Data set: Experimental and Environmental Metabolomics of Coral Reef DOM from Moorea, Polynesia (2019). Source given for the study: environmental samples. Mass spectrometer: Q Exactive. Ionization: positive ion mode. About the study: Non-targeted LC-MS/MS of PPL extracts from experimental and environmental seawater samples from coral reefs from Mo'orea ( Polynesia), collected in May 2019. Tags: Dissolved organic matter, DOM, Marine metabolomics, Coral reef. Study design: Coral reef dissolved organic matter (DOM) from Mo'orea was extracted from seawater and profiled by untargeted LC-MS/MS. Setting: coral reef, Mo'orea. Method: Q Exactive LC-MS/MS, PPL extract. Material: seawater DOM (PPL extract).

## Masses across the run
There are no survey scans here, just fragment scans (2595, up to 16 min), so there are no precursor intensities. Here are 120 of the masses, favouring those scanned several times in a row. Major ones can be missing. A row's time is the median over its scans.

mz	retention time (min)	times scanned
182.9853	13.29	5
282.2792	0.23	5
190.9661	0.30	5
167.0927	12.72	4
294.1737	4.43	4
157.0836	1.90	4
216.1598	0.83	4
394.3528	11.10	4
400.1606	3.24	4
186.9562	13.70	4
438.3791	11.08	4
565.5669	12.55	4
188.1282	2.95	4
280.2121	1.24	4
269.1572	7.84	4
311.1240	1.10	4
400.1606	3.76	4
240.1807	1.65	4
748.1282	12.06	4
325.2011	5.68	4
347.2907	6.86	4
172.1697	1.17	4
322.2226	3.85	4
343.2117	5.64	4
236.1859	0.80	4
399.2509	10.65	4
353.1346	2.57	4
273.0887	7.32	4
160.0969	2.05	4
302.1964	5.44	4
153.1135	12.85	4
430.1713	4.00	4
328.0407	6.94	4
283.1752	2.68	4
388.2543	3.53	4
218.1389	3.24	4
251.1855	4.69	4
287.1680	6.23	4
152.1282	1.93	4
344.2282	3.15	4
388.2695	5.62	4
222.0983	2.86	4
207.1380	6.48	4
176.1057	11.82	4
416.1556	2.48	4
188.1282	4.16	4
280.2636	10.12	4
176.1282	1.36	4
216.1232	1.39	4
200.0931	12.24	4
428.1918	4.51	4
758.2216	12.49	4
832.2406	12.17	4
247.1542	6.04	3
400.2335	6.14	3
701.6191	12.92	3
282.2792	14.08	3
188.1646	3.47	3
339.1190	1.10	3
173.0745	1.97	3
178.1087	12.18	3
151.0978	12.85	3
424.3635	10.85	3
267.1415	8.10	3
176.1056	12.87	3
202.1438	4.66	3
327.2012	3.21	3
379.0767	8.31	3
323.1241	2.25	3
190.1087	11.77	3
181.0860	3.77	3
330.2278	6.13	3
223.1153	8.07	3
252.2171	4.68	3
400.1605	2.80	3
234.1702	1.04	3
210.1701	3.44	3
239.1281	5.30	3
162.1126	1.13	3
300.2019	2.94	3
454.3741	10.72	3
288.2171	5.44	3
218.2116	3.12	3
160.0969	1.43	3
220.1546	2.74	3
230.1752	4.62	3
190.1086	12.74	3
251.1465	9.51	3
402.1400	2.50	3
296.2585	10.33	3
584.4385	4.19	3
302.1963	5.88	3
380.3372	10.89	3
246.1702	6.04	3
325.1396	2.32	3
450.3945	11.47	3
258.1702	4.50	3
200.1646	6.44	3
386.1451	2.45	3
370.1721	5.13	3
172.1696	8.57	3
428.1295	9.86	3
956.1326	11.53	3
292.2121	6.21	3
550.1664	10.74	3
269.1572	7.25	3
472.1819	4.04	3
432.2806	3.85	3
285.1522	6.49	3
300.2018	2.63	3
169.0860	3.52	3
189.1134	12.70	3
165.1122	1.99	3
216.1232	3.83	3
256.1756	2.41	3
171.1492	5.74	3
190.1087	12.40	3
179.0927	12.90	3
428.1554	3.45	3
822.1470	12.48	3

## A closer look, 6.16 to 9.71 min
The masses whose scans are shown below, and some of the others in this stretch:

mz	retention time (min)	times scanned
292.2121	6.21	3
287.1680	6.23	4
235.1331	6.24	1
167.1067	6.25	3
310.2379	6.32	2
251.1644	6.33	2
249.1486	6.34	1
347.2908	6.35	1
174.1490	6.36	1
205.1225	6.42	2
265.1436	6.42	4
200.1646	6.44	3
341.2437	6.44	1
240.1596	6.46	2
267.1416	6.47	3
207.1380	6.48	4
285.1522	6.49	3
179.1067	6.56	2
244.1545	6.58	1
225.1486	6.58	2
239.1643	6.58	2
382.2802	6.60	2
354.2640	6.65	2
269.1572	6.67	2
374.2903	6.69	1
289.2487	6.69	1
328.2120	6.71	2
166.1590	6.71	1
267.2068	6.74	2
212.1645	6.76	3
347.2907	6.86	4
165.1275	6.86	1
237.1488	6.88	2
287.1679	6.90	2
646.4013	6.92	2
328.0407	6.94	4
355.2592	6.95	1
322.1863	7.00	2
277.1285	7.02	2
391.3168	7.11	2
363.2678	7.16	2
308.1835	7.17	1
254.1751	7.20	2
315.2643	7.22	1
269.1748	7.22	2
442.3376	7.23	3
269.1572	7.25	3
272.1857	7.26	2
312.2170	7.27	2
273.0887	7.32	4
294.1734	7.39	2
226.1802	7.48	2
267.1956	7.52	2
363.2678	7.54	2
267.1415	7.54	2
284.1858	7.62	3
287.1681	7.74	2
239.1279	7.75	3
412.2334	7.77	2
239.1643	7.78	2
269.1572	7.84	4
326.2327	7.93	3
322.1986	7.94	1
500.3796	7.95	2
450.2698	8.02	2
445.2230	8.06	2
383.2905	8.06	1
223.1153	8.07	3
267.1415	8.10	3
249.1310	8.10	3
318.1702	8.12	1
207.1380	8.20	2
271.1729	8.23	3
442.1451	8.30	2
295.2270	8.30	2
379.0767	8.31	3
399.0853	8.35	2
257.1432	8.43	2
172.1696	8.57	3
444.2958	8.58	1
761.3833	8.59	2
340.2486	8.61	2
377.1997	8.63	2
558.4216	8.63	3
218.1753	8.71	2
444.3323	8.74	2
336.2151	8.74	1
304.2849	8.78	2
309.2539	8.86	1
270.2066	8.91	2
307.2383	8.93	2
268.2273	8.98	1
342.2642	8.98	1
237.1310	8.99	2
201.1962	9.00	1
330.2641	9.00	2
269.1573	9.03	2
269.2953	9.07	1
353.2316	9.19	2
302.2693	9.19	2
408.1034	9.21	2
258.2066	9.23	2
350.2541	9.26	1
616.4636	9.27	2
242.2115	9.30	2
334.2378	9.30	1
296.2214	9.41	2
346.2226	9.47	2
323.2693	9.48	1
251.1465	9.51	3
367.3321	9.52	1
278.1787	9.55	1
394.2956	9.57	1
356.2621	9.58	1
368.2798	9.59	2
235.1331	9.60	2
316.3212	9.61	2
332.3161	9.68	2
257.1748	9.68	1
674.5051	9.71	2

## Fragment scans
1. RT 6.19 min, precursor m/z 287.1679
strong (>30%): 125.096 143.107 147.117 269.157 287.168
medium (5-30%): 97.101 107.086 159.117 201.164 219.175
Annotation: Ion formula C15H27O3S+; adduct and structure open. Confidence 0.91.
Fragment ions:
97.101 = C7H13+
107.086 = C8H11+
125.096 = C8H13O+
143.107 = C8H15O2+
147.117 = C11H15+
159.117 = C12H15+
201.164 = C15H21+
219.175 = C15H23O+
269.157 = C15H25O2S+ loss of H2O
287.168 = C15H27O3S+ (precursor)

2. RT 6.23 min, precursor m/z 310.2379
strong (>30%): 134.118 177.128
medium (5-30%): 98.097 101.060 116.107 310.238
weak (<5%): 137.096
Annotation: Ion C18H32NO3+, likely [M+H]+ of C18H31NO3; structure open. Confidence 0.95. Likely class: Benzene and substituted derivatives.
Fragment ions:
98.097 = C6H12N+
101.060 = C5H9O2+
116.107 = C6H14NO+
134.118 = C6H16NO2+
177.128 = C12H17O+
310.238 = C18H32NO3+ (precursor)

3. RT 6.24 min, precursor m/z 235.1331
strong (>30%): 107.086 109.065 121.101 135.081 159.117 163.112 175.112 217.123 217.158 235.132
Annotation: Level 3: related to the [M+H]+ ion of Eremofortin B, C=C(C)C1CC2(C)C(=CC1=O)C1OC1C(O)C2C, with -CH2 (-14.0157 Da). Ion C14H19O3+, neutral C14H18O3. The formula is firmer than the structure.
Fragment ions:
107.086 = C8H11+
109.065 = C7H9O+
135.081 = C9H11O+
159.117 = C12H15+ loss of C2H4O3
163.112 = C11H15O+ loss of C3H4O2
175.112 = C12H15O+ loss of C2H4O2
217.123 = C14H17O2+ loss of H2O
235.132 = C14H19O3+ (precursor)

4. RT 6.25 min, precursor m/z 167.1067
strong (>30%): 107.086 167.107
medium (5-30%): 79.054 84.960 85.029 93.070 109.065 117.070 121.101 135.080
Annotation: Ion formula C10H15O2+; adduct and structure open. Confidence 1.00.
Fragment ions:
79.054 = C6H7+ loss of C4H8O2
85.029 = C4H5O2+ loss of C6H10
93.070 = C7H9+ loss of C3H6O2
107.086 = C8H11+ loss of C2H4O2
109.065 = C7H9O+ loss of C3H6O
117.070 = C9H9+
135.080 = C9H11O+ loss of CH4O
167.107 = C10H15O2+ (precursor)

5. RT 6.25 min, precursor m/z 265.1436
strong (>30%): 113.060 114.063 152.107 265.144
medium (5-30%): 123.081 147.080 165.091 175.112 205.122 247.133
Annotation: Ion formula C15H21O4+; adduct and structure open. Confidence 1.00.
Fragment ions:
113.060 = C6H9O2+
123.081 = C8H11O+
147.080 = C10H11O+
165.091 = C10H13O2+
175.112 = C12H15O+ loss of C3H6O3
205.122 = C13H17O2+ loss of C2H4O2
247.133 = C15H19O3+ loss of H2O
265.144 = C15H21O4+ (precursor)

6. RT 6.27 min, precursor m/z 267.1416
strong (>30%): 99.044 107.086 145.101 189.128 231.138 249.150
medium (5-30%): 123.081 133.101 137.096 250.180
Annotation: Ion formula C15H23O2S+; adduct and structure open. Another ion of the same compound would help confirm this. Confidence 0.93.
Fragment ions:
99.044 = C5H7O2+
107.086 = C8H11+
123.081 = C8H11O+
133.101 = C10H13+
137.096 = C9H13O+
145.101 = C11H13+
189.128 = C13H17O+ loss of C2H6OS
231.138 = C15H19O2+

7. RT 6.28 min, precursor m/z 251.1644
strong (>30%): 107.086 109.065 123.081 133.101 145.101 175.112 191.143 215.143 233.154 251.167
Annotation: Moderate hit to 6,7-bis(hydroxymethyl)-4,9a-dimethyl-2,7,8,9-tetrahydro-1H-benzo[7]annulen-3-one, C1CC(CO)C(CO)=CC2=C(C)C(=O)CCC12C; C15H22O3 as [M+H]+. The formula is firmer than the structure. Belongs to Organooxygen compounds.
Fragment ions:
107.086 = C8H11+
109.065 = C7H9O+
123.081 = C8H11O+
133.101 = C10H13+
145.101 = C11H13+
175.112 = C12H15O+ loss of C3H8O2
191.143 = C13H19O+ loss of C2H4O2
215.143 = C15H19O+ loss of 2 H2O
233.154 = C15H21O2+ loss of H2O
251.167 = C15H23O3+ (precursor)

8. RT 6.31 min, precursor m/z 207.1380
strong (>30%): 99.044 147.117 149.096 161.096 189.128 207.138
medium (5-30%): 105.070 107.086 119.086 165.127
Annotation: Ion formula C13H19O2+; adduct and structure open. Confidence 1.00.
Fragment ions:
99.044 = C5H7O2+
105.070 = C8H9+
107.086 = C8H11+
119.086 = C9H11+ loss of C4H8O2
147.117 = C11H15+ loss of C2H4O2
149.096 = C10H13O+ loss of C3H6O
161.096 = C11H13O+ loss of C2H6O
165.127 = C11H17O+ loss of C2H2O
189.128 = C13H17O+ loss of H2O
207.138 = C13H19O2+ (precursor)

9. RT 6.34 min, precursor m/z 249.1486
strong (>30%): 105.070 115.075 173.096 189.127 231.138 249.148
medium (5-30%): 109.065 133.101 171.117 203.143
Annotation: Ion formula C15H21O3+; adduct and structure open. Confidence 1.00. Likely class: Prenol lipids.
Fragment ions:
105.070 = C8H9+
109.065 = C7H9O+
115.075 = C6H11O2+
133.101 = C10H13+
171.117 = C13H15+ loss of C2H6O3
173.096 = C12H13O+ loss of C3H8O2
189.127 = C13H17O+ loss of C2H4O2
203.143 = C14H19O+ loss of CH2O2
231.138 = C15H19O2+ loss of H2O
249.148 = C15H21O3+ (precursor)

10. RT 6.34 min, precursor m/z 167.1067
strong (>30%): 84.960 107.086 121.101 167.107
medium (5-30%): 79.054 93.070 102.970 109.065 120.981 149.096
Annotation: Ion formula C10H15O2+; adduct and structure open. Confidence 1.00.
Fragment ions:
79.054 = C6H7+ loss of C4H8O2
93.070 = C7H9+ loss of C3H6O2
107.086 = C8H11+ loss of C2H4O2
109.065 = C7H9O+ loss of C3H6O
149.096 = C10H13O+ loss of H2O
167.107 = C10H15O2+ (precursor)

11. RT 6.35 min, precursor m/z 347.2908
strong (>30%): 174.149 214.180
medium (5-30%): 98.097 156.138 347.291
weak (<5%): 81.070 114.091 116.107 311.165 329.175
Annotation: Ion formula C18H39N2O4+; adduct and structure open. Confidence 0.92.
Fragment ions:
98.097 = C6H12N+
156.138 = C9H18NO+
174.149 = C9H20NO2+
214.180 = C12H24NO2+
347.291 = C18H39N2O4+ (precursor)

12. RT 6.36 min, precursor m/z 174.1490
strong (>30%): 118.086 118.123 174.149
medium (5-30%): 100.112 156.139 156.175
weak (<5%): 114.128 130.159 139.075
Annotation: Ion formula C9H20NO2+; adduct and structure open. Confidence 1.00.
Fragment ions:
100.112 = C6H14N+ loss of C3H6O2
114.128 = C7H16N+ loss of C2H4O2
118.086 = C5H12NO2+ loss of C4H8
118.123 = C6H16NO+ loss of C3H4O
130.159 = C8H20N+ loss of CO2
156.139 = C9H18NO+ loss of H2O
174.149 = C9H20NO2+ (precursor)

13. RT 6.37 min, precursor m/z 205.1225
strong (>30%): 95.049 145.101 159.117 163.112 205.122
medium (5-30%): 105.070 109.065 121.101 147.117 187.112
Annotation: Ion formula C13H17O2+; adduct and structure open. Confidence 1.00.
Fragment ions:
95.049 = C6H7O+
105.070 = C8H9+
109.065 = C7H9O+ loss of C6H8O
145.101 = C11H13+ loss of C2H4O2
147.117 = C11H15+ loss of C2H2O2
159.117 = C12H15+ loss of CH2O2
163.112 = C11H15O+ loss of C2H2O
187.112 = C13H15O+ loss of H2O
205.122 = C13H17O2+ (precursor)

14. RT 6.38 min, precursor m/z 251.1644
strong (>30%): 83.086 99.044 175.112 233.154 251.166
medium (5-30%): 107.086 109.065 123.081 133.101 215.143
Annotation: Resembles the [M+H-2H2O]+ spectrum of Dihydroartemisinin (CC1CCC2C(C)C(O)OC3OC4(C)CCC1C32OO4, m/z 249.1485); the precursor differs by +H2. Ion formula C15H23O3+. The scaffold is a hypothesis.
Fragment ions:
83.086 = C6H11+
107.086 = C8H11+
109.065 = C7H9O+
123.081 = C8H11O+
133.101 = C10H13+
175.112 = C12H15O+ loss of C3H8O2
215.143 = C15H19O+ loss of 2 H2O
233.154 = C15H21O2+ loss of H2O
251.166 = C15H23O3+ (precursor)

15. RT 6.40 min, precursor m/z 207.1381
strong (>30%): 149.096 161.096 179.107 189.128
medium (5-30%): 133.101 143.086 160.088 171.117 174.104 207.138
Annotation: Ion formula C13H19O2+; adduct and structure open. Confidence 1.00.
Fragment ions:
133.101 = C10H13+ loss of C3H6O2
143.086 = C11H11+
149.096 = C10H13O+ loss of C3H6O
161.096 = C11H13O+ loss of C2H6O
171.117 = C13H15+ loss of 2 H2O
174.104 = C12H14O+•
179.107 = C11H15O2+ loss of C2H4
189.128 = C13H17O+ loss of H2O
207.138 = C13H19O2+ (precursor)

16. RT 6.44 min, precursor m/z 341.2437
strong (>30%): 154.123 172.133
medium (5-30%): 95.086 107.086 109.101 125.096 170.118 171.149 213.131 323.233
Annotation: Ion C18H33N2O4+, likely [M+H]+ of C18H32N2O4; structure open. Confidence 0.92.
Fragment ions:
95.086 = C7H11+
107.086 = C8H11+
109.101 = C8H13+
125.096 = C8H13O+
154.123 = C9H16NO+
170.118 = C9H16NO2+
171.149 = C9H19N2O+
172.133 = C9H18NO2+
323.233 = C18H31N2O3+ loss of H2O

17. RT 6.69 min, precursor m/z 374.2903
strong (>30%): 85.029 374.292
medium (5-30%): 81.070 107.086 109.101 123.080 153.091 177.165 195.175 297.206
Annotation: Ion formula C20H40NO5+; adduct and structure open. Confidence 1.00. Likely class: Fatty Acyls.
Fragment ions:
81.070 = C6H9+
85.029 = C4H5O2+
107.086 = C8H11+
109.101 = C8H13+
123.080 = C8H11O+
153.091 = C9H13O2+
177.165 = C13H21+
195.175 = C13H23O+
297.206 = C17H29O4+
374.292 = C20H40NO5+ (precursor)

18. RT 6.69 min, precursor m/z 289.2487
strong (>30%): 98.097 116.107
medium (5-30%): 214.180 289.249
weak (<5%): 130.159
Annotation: Ion C15H33N2O3+, likely [M+H]+ of C15H32N2O3; structure open. Confidence 0.87.
Fragment ions:
98.097 = C6H12N+
116.107 = C6H14NO+
214.180 = C12H24NO2+ loss of C3H9NO
289.249 = C15H33N2O3+ (precursor)

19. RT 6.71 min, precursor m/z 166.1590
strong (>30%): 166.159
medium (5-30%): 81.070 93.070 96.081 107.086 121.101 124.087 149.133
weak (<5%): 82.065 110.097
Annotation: Ion formula C11H20N+; adduct and structure open. May be an in-source fragment. Confidence 0.98.
Fragment ions:
81.070 = C6H9+ loss of C5H11N
82.065 = C5H8N+ loss of C6H12
93.070 = C7H9+ loss of C4H11N
96.081 = C6H10N+ loss of C5H10
107.086 = C8H11+ loss of C3H9N
110.097 = C7H12N+ loss of C4H8
149.133 = C11H17+ loss of NH3
166.159 = C11H20N+ (precursor)

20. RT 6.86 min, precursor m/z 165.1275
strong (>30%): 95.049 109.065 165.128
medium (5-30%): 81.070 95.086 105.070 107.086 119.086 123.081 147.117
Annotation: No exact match. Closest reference: Cashmeran, CC1C(C)(C)C2=C(C(=O)CCC2)C1(C)C ([M+H]+ 207.1743), shifted by -42.0470 (-C3H6). Ion C11H17O+, neutral C11H16O. The scaffold is a hypothesis.
Fragment ions:
81.070 = C6H9+ loss of C5H8O
95.049 = C6H7O+ loss of C5H10
95.086 = C7H11+ loss of C4H6O
105.070 = C8H9+ loss of C3H8O
107.086 = C8H11+ loss of C3H6O
109.065 = C7H9O+ loss of C4H8
119.086 = C9H11+ loss of C2H6O
123.081 = C8H11O+ loss of C3H6
147.117 = C11H15+ loss of H2O
165.128 = C11H17O+ (precursor)

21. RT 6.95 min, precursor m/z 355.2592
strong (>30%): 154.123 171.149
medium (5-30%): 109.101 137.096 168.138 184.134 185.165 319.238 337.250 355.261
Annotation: Ion C19H35N2O4+, likely [M+H]+ of C19H34N2O4; structure open. Confidence 0.86.
Fragment ions:
109.101 = C8H13+
137.096 = C9H13O+
154.123 = C9H16NO+
168.138 = C10H18NO+
171.149 = C9H19N2O+
184.134 = C10H18NO2+
185.165 = C10H21N2O+
319.238 = C19H31N2O2+ loss of 2 H2O
355.261 = C19H35N2O4+ (precursor)

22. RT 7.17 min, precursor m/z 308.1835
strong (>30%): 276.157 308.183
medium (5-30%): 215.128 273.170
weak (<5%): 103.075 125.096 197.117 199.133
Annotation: Ion formula C15H27NNaO4+; adduct and structure open. Another ion of the same compound would help confirm this. Confidence 0.97.
Fragment ions:
215.128 = C11H19O4+ loss of C4H8NNa
276.157 = C14H23NNaO3+ loss of CH4O
308.183 = C15H27NNaO4+ (precursor)

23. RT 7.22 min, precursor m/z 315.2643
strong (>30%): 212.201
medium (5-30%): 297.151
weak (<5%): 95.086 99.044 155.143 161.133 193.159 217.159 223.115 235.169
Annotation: Ion formula C17H35N2O3+; adduct and structure open. Confidence 1.00. Likely class: Carboxylic acids and derivatives.
Fragment ions:
161.133 = C12H17+
212.201 = C13H26NO+

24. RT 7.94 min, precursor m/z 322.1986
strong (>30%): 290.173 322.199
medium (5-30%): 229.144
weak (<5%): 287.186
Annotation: Ion formula C16H29NNaO4+; adduct and structure open. Another ion of the same compound would help confirm this. Confidence 0.91.
Fragment ions:
229.144 = C12H21O4+ loss of C4H8NNa
290.173 = C15H25NNaO3+ loss of CH4O
322.199 = C16H29NNaO4+ (precursor)

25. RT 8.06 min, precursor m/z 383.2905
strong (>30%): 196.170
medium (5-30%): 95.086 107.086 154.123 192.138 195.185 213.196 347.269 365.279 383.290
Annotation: Ion C21H39N2O4+, likely [M+H]+ of C21H38N2O4; structure open. Confidence 0.85.
Fragment ions:
95.086 = C7H11+
107.086 = C8H11+
154.123 = C9H16NO+
192.138 = C12H18NO+
195.185 = C12H23N2+
196.170 = C12H22NO+
213.196 = C12H25N2O+
347.269 = C21H35N2O2+ loss of 2 H2O
365.279 = C21H37N2O3+ loss of H2O
383.290 = C21H39N2O4+ (precursor)

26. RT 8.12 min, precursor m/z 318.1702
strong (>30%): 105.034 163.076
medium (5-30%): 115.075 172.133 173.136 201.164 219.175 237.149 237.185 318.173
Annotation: Ion formula C18H24NO4+; adduct and structure open. Confidence 0.99.
Fragment ions:
105.034 = C7H5O+
115.075 = C6H11O2+
163.076 = C10H11O2+
172.133 = C9H18NO2+
201.164 = C15H21+
219.175 = C15H23O+ loss of C3HNO3
237.149 = C14H21O3+ loss of C4H3NO
318.173 = C18H24NO4+ (precursor)

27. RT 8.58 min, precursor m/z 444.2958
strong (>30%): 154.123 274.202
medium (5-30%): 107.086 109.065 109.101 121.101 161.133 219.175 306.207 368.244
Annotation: Ion C23H42NO7+, likely [M+H]+ of C23H41NO7; structure open. Confidence 0.91. Likely class: Carboxylic acids and derivatives.
Fragment ions:
107.086 = C8H11+
109.065 = C7H9O+
109.101 = C8H13+
154.123 = C9H16NO+
161.133 = C12H17+
219.175 = C15H23O+
274.202 = C14H28NO4+
368.244 = C20H34NO5+ loss of C3H8O2

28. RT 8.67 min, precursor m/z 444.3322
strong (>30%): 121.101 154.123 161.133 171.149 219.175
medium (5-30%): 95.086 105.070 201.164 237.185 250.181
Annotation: Ion formula C24H46NO6+; adduct and structure open. Confidence 0.98.
Fragment ions:
95.086 = C7H11+
105.070 = C8H9+
154.123 = C9H16NO+
161.133 = C12H17+
201.164 = C15H21+
219.175 = C15H23O+
237.185 = C15H25O2+

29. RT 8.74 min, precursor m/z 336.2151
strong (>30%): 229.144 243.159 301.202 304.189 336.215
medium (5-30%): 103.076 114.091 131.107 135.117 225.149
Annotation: Ion formula C17H31NNaO4+; adduct and structure open. Another ion of the same compound would help confirm this. Confidence 0.96.
Fragment ions:
103.076 = C5H11O2+
114.091 = C6H12NO+
131.107 = C7H15O2+
135.117 = C10H15+
225.149 = C13H21O3+
229.144 = C12H21O4+
243.159 = C13H23O4+ loss of C4H8NNa
304.189 = C16H27NNaO3+ loss of CH4O
336.215 = C17H31NNaO4+ (precursor)

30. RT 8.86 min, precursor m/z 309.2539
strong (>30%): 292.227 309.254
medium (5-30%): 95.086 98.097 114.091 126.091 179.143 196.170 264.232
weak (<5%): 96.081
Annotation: Ion formula C18H33N2O2+; adduct and structure open. Confidence 0.98.
Fragment ions:
95.086 = C7H11+
98.097 = C6H12N+
114.091 = C6H12NO+
126.091 = C7H12NO+
179.143 = C12H19O+
196.170 = C12H22NO+
264.232 = C17H30NO+ loss of CH3NO
292.227 = C18H30NO2+ loss of NH3
309.254 = C18H33N2O2+ (precursor)

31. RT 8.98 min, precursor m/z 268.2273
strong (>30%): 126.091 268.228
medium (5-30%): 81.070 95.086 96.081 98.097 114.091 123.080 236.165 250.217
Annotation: Ion formula C16H30NO2+; adduct and structure open. Confidence 0.99.
Fragment ions:
81.070 = C6H9+
95.086 = C7H11+
96.081 = C6H10N+
98.097 = C6H12N+
114.091 = C6H12NO+
123.080 = C8H11O+
126.091 = C7H12NO+
250.217 = C16H28NO+ loss of H2O
268.228 = C16H30NO2+ (precursor)

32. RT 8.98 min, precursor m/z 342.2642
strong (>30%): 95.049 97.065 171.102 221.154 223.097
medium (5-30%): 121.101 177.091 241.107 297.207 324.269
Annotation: Ion formula probably C19H36NO4+. Another ion of the same compound would help confirm this. Confidence 0.55.
Fragment ions:
95.049 = C6H7O+
97.065 = C6H9O+
171.102 = C9H15O3+
177.091 = C11H13O2+
297.207 = C17H29O4+ loss of C2H7N

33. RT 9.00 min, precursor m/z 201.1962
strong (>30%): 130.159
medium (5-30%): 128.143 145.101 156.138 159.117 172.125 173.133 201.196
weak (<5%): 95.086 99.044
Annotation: Ion C11H25N2O+, likely [M+H]+ of C11H24N2O; structure open. Confidence 0.92.
Fragment ions:
95.086 = C7H11+
128.143 = C8H18N+ loss of C3H7NO
130.159 = C8H20N+ loss of C3H5NO
156.138 = C9H18NO+ loss of C2H7N
201.196 = C11H25N2O+ (precursor)

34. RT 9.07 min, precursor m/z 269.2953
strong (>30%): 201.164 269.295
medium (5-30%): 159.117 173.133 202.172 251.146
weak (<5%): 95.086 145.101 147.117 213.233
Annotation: Neutral losses: C4H8 to 213.233.

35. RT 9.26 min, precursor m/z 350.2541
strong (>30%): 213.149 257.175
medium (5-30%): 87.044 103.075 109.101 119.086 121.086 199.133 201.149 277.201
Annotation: Ion C17H36NO6+, likely [M+NH4]+ of C17H32O6; structure open. Confidence 0.90.
Fragment ions:
87.044 = C4H7O2+
103.075 = C5H11O2+
109.101 = C8H13+
119.086 = C9H11+
201.149 = C11H21O3+
257.175 = C14H25O4+
277.201 = C14H29O5+ loss of C3H7NO

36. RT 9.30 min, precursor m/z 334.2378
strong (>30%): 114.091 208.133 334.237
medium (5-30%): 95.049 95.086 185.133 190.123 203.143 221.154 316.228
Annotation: Ion formula C20H32NO3+; adduct and structure open. Confidence 1.00.
Fragment ions:
95.049 = C6H7O+
95.086 = C7H11+
114.091 = C6H12NO+
185.133 = C14H17+
190.123 = C12H16NO+
203.143 = C14H19O+
208.133 = C12H18NO2+
221.154 = C14H21O2+
316.228 = C20H30NO2+ loss of H2O
334.237 = C20H32NO3+ (precursor)

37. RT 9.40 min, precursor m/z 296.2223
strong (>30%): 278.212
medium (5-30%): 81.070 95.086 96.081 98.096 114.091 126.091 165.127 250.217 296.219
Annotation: Ion formula C17H30NO3+; adduct and structure open. Confidence 1.00.
Fragment ions:
81.070 = C6H9+
95.086 = C7H11+
96.081 = C6H10N+
98.096 = C6H12N+
114.091 = C6H12NO+
126.091 = C7H12NO+
165.127 = C11H17O+
250.217 = C16H28NO+ loss of CH2O2
278.212 = C17H28NO2+ loss of H2O
296.219 = C17H30NO3+ (precursor)

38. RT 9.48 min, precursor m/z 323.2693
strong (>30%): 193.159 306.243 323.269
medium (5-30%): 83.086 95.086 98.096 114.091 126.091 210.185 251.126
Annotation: Ion formula C19H35N2O2+; adduct and structure open. Confidence 0.96.
Fragment ions:
83.086 = C6H11+
95.086 = C7H11+
98.096 = C6H12N+
114.091 = C6H12NO+
126.091 = C7H12NO+
193.159 = C13H21O+
210.185 = C13H24NO+
306.243 = C19H32NO2+ loss of NH3
323.269 = C19H35N2O2+ (precursor)

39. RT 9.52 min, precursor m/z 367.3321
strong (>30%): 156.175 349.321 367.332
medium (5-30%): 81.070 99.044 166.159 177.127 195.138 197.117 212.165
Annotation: Ion formula C22H43N2O2+; adduct and structure open. Confidence 0.99.
Fragment ions:
81.070 = C6H9+
99.044 = C5H7O2+
156.175 = C10H22N+
166.159 = C11H20N+
177.127 = C12H17O+
195.138 = C12H19O2+
212.165 = C12H22NO2+
349.321 = C22H41N2O+ loss of H2O
367.332 = C22H43N2O2+ (precursor)

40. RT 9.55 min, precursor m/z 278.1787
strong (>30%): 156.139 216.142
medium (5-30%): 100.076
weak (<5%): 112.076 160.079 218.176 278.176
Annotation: Ion C13H28NO3S+, likely [M+H]+ of C13H27NO3S; structure open. Confidence 0.74.
Fragment ions:
100.076 = C5H10NO+
156.139 = C9H18NO+
216.142 = C11H22NOS+ loss of C2H6O2
278.176 = C13H28NO3S+ (precursor)
Structure candidates for C13H27NO3S [M+H]+, most likely first:
CCCCN(CCCC)C(=O)SCCOCCO (in silico): 0.12
none of these: 0.88

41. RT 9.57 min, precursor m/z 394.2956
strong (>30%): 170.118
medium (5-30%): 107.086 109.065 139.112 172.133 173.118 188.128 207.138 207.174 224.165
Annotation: Ion formula probably C23H40NO4+. Confidence 0.86.
Fragment ions:
107.086 = C8H11+
109.065 = C7H9O+
139.112 = C9H15O+
170.118 = C9H16NO2+
172.133 = C9H18NO2+
173.118 = C9H17O3+
188.128 = C9H18NO3+
207.138 = C13H19O2+
207.174 = C14H23O+
224.165 = C13H22NO2+

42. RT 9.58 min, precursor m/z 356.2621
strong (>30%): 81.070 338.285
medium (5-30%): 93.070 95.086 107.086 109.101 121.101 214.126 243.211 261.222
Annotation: Small ions: 109.101 C8H13+, 107.086 C8H11+, 95.086 C7H11+, 93.070 C7H9+, 81.070 C6H9+.

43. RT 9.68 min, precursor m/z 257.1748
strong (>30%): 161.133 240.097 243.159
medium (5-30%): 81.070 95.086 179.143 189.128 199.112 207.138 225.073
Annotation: Ion formula probably C14H25O4+. Confidence 0.51.
Fragment ions:
81.070 = C6H9+
95.086 = C7H11+
161.133 = C12H17+
179.143 = C12H19O+ loss of C2H6O3
189.128 = C13H17O+
207.138 = C13H19O2+
243.159 = C13H23O4+ loss of CH2
Structure candidates for C14H24O4 [M+H]+, most likely first:
methyl 9-(5-oxooxolan-2-yl)nonanoate, COC(=O)CCCCCCCCC1CCC(=O)O1: 0.09
none of these: 0.91

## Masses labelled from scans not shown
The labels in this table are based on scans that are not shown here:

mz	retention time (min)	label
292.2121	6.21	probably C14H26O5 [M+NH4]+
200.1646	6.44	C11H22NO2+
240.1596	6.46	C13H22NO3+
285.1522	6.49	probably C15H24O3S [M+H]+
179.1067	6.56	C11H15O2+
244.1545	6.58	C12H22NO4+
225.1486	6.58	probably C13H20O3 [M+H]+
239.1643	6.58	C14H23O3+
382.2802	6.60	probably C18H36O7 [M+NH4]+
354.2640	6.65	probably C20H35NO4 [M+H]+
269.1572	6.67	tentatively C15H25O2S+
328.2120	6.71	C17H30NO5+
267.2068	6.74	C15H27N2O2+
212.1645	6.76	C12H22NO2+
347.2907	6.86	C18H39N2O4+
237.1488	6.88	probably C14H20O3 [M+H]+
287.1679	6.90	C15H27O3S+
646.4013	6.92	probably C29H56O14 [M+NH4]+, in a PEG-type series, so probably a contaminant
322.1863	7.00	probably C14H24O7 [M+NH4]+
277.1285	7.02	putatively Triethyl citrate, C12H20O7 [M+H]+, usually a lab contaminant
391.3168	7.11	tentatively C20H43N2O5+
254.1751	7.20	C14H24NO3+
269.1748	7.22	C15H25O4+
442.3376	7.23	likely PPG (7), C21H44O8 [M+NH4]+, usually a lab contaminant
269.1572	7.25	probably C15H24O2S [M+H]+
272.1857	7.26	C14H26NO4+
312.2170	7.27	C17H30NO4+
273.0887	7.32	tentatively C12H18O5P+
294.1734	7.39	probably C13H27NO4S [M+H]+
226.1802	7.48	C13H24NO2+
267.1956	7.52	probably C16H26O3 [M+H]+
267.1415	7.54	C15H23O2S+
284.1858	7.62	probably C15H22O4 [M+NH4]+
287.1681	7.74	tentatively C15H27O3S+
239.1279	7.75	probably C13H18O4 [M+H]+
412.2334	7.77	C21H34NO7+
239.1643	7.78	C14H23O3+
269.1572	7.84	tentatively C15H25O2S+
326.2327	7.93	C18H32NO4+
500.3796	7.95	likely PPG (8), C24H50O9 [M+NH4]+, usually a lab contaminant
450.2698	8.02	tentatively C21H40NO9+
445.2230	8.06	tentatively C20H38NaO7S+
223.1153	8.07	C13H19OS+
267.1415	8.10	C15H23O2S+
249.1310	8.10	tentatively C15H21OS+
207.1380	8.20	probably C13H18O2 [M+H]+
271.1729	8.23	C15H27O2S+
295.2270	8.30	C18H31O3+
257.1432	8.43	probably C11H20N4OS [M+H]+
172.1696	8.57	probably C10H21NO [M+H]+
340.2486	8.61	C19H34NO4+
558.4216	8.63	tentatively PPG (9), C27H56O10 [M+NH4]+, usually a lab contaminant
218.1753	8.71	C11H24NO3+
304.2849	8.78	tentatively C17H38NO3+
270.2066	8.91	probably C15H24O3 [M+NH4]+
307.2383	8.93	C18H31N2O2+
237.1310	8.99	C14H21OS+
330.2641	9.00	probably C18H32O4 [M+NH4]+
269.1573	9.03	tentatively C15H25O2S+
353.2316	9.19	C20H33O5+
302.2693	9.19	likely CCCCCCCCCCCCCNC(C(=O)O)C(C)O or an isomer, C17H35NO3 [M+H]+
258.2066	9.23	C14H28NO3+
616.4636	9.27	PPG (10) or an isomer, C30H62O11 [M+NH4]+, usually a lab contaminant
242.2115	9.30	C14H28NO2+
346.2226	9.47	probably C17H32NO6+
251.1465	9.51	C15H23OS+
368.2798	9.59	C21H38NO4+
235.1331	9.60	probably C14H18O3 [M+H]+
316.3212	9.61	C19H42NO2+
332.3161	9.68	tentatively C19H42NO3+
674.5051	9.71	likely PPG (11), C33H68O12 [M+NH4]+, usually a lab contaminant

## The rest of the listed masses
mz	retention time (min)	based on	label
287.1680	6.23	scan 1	C15H27O3S+
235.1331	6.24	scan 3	probably C14H18O3 [M+H]+
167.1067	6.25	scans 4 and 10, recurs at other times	C10H15O2+ (perhaps background, or a peak's tail)
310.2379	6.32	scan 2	probably C18H31NO3 [M+H]+
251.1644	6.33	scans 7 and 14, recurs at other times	tentatively 6,7-bis(hydroxymethyl)-4,9a-dimethyl-2,7,8,9-tetrahydro-1H-benzo[7]annulen-3-one or an isomer, C15H22O3 [M+H]+ (perhaps background, or a peak's tail)
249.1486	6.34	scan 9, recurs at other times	C15H21O3+ (perhaps background, or a peak's tail)
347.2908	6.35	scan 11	C18H39N2O4+
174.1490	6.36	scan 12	C9H20NO2+
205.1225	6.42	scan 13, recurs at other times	C13H17O2+ (perhaps background, or a peak's tail)
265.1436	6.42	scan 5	C15H21O4+
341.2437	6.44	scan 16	probably C18H32N2O4 [M+H]+
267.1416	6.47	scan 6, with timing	probably [M+H-H2O]+ of the molecule that gives 285.1522 (C15H24O3S)
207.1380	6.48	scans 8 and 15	C13H19O2+
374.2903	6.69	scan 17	C20H40NO5+
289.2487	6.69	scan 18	probably C15H32N2O3 [M+H]+
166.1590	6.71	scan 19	C11H20N+
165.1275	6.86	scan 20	probably C11H16O [M+H]+
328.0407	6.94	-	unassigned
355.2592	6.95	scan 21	probably C19H34N2O4 [M+H]+
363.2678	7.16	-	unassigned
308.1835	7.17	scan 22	probably C15H27NNaO4+
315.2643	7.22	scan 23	C17H35N2O3+
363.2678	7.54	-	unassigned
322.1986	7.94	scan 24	probably C16H29NNaO4+
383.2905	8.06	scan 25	probably C21H38N2O4 [M+H]+
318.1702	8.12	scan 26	C18H24NO4+
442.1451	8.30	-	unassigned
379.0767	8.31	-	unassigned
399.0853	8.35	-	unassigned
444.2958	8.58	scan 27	probably C23H41NO7 [M+H]+
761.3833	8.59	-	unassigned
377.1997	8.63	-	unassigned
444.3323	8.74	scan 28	C24H46NO6+
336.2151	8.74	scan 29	probably C17H31NNaO4+
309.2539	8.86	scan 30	C18H33N2O2+
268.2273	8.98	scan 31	C16H30NO2+
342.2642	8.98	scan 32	tentatively C19H36NO4+
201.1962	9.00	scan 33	probably C11H24N2O [M+H]+
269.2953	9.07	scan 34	unassigned
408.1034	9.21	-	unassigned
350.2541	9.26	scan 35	probably C17H32O6 [M+NH4]+
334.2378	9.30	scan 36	C20H32NO3+
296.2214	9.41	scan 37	C17H30NO3+
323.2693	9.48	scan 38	C19H35N2O2+
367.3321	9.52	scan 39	C22H43N2O2+
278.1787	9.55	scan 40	probably C13H27NO3S [M+H]+
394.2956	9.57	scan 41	tentatively C23H40NO4+
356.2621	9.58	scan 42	unassigned
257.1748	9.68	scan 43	tentatively C14H25O4+

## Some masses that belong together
- At 6.49 min, 2 masses probably come from one molecule, C15H24O3S: 285.1522 [M+H]+ and 267.1416 [M+H-H2O]+.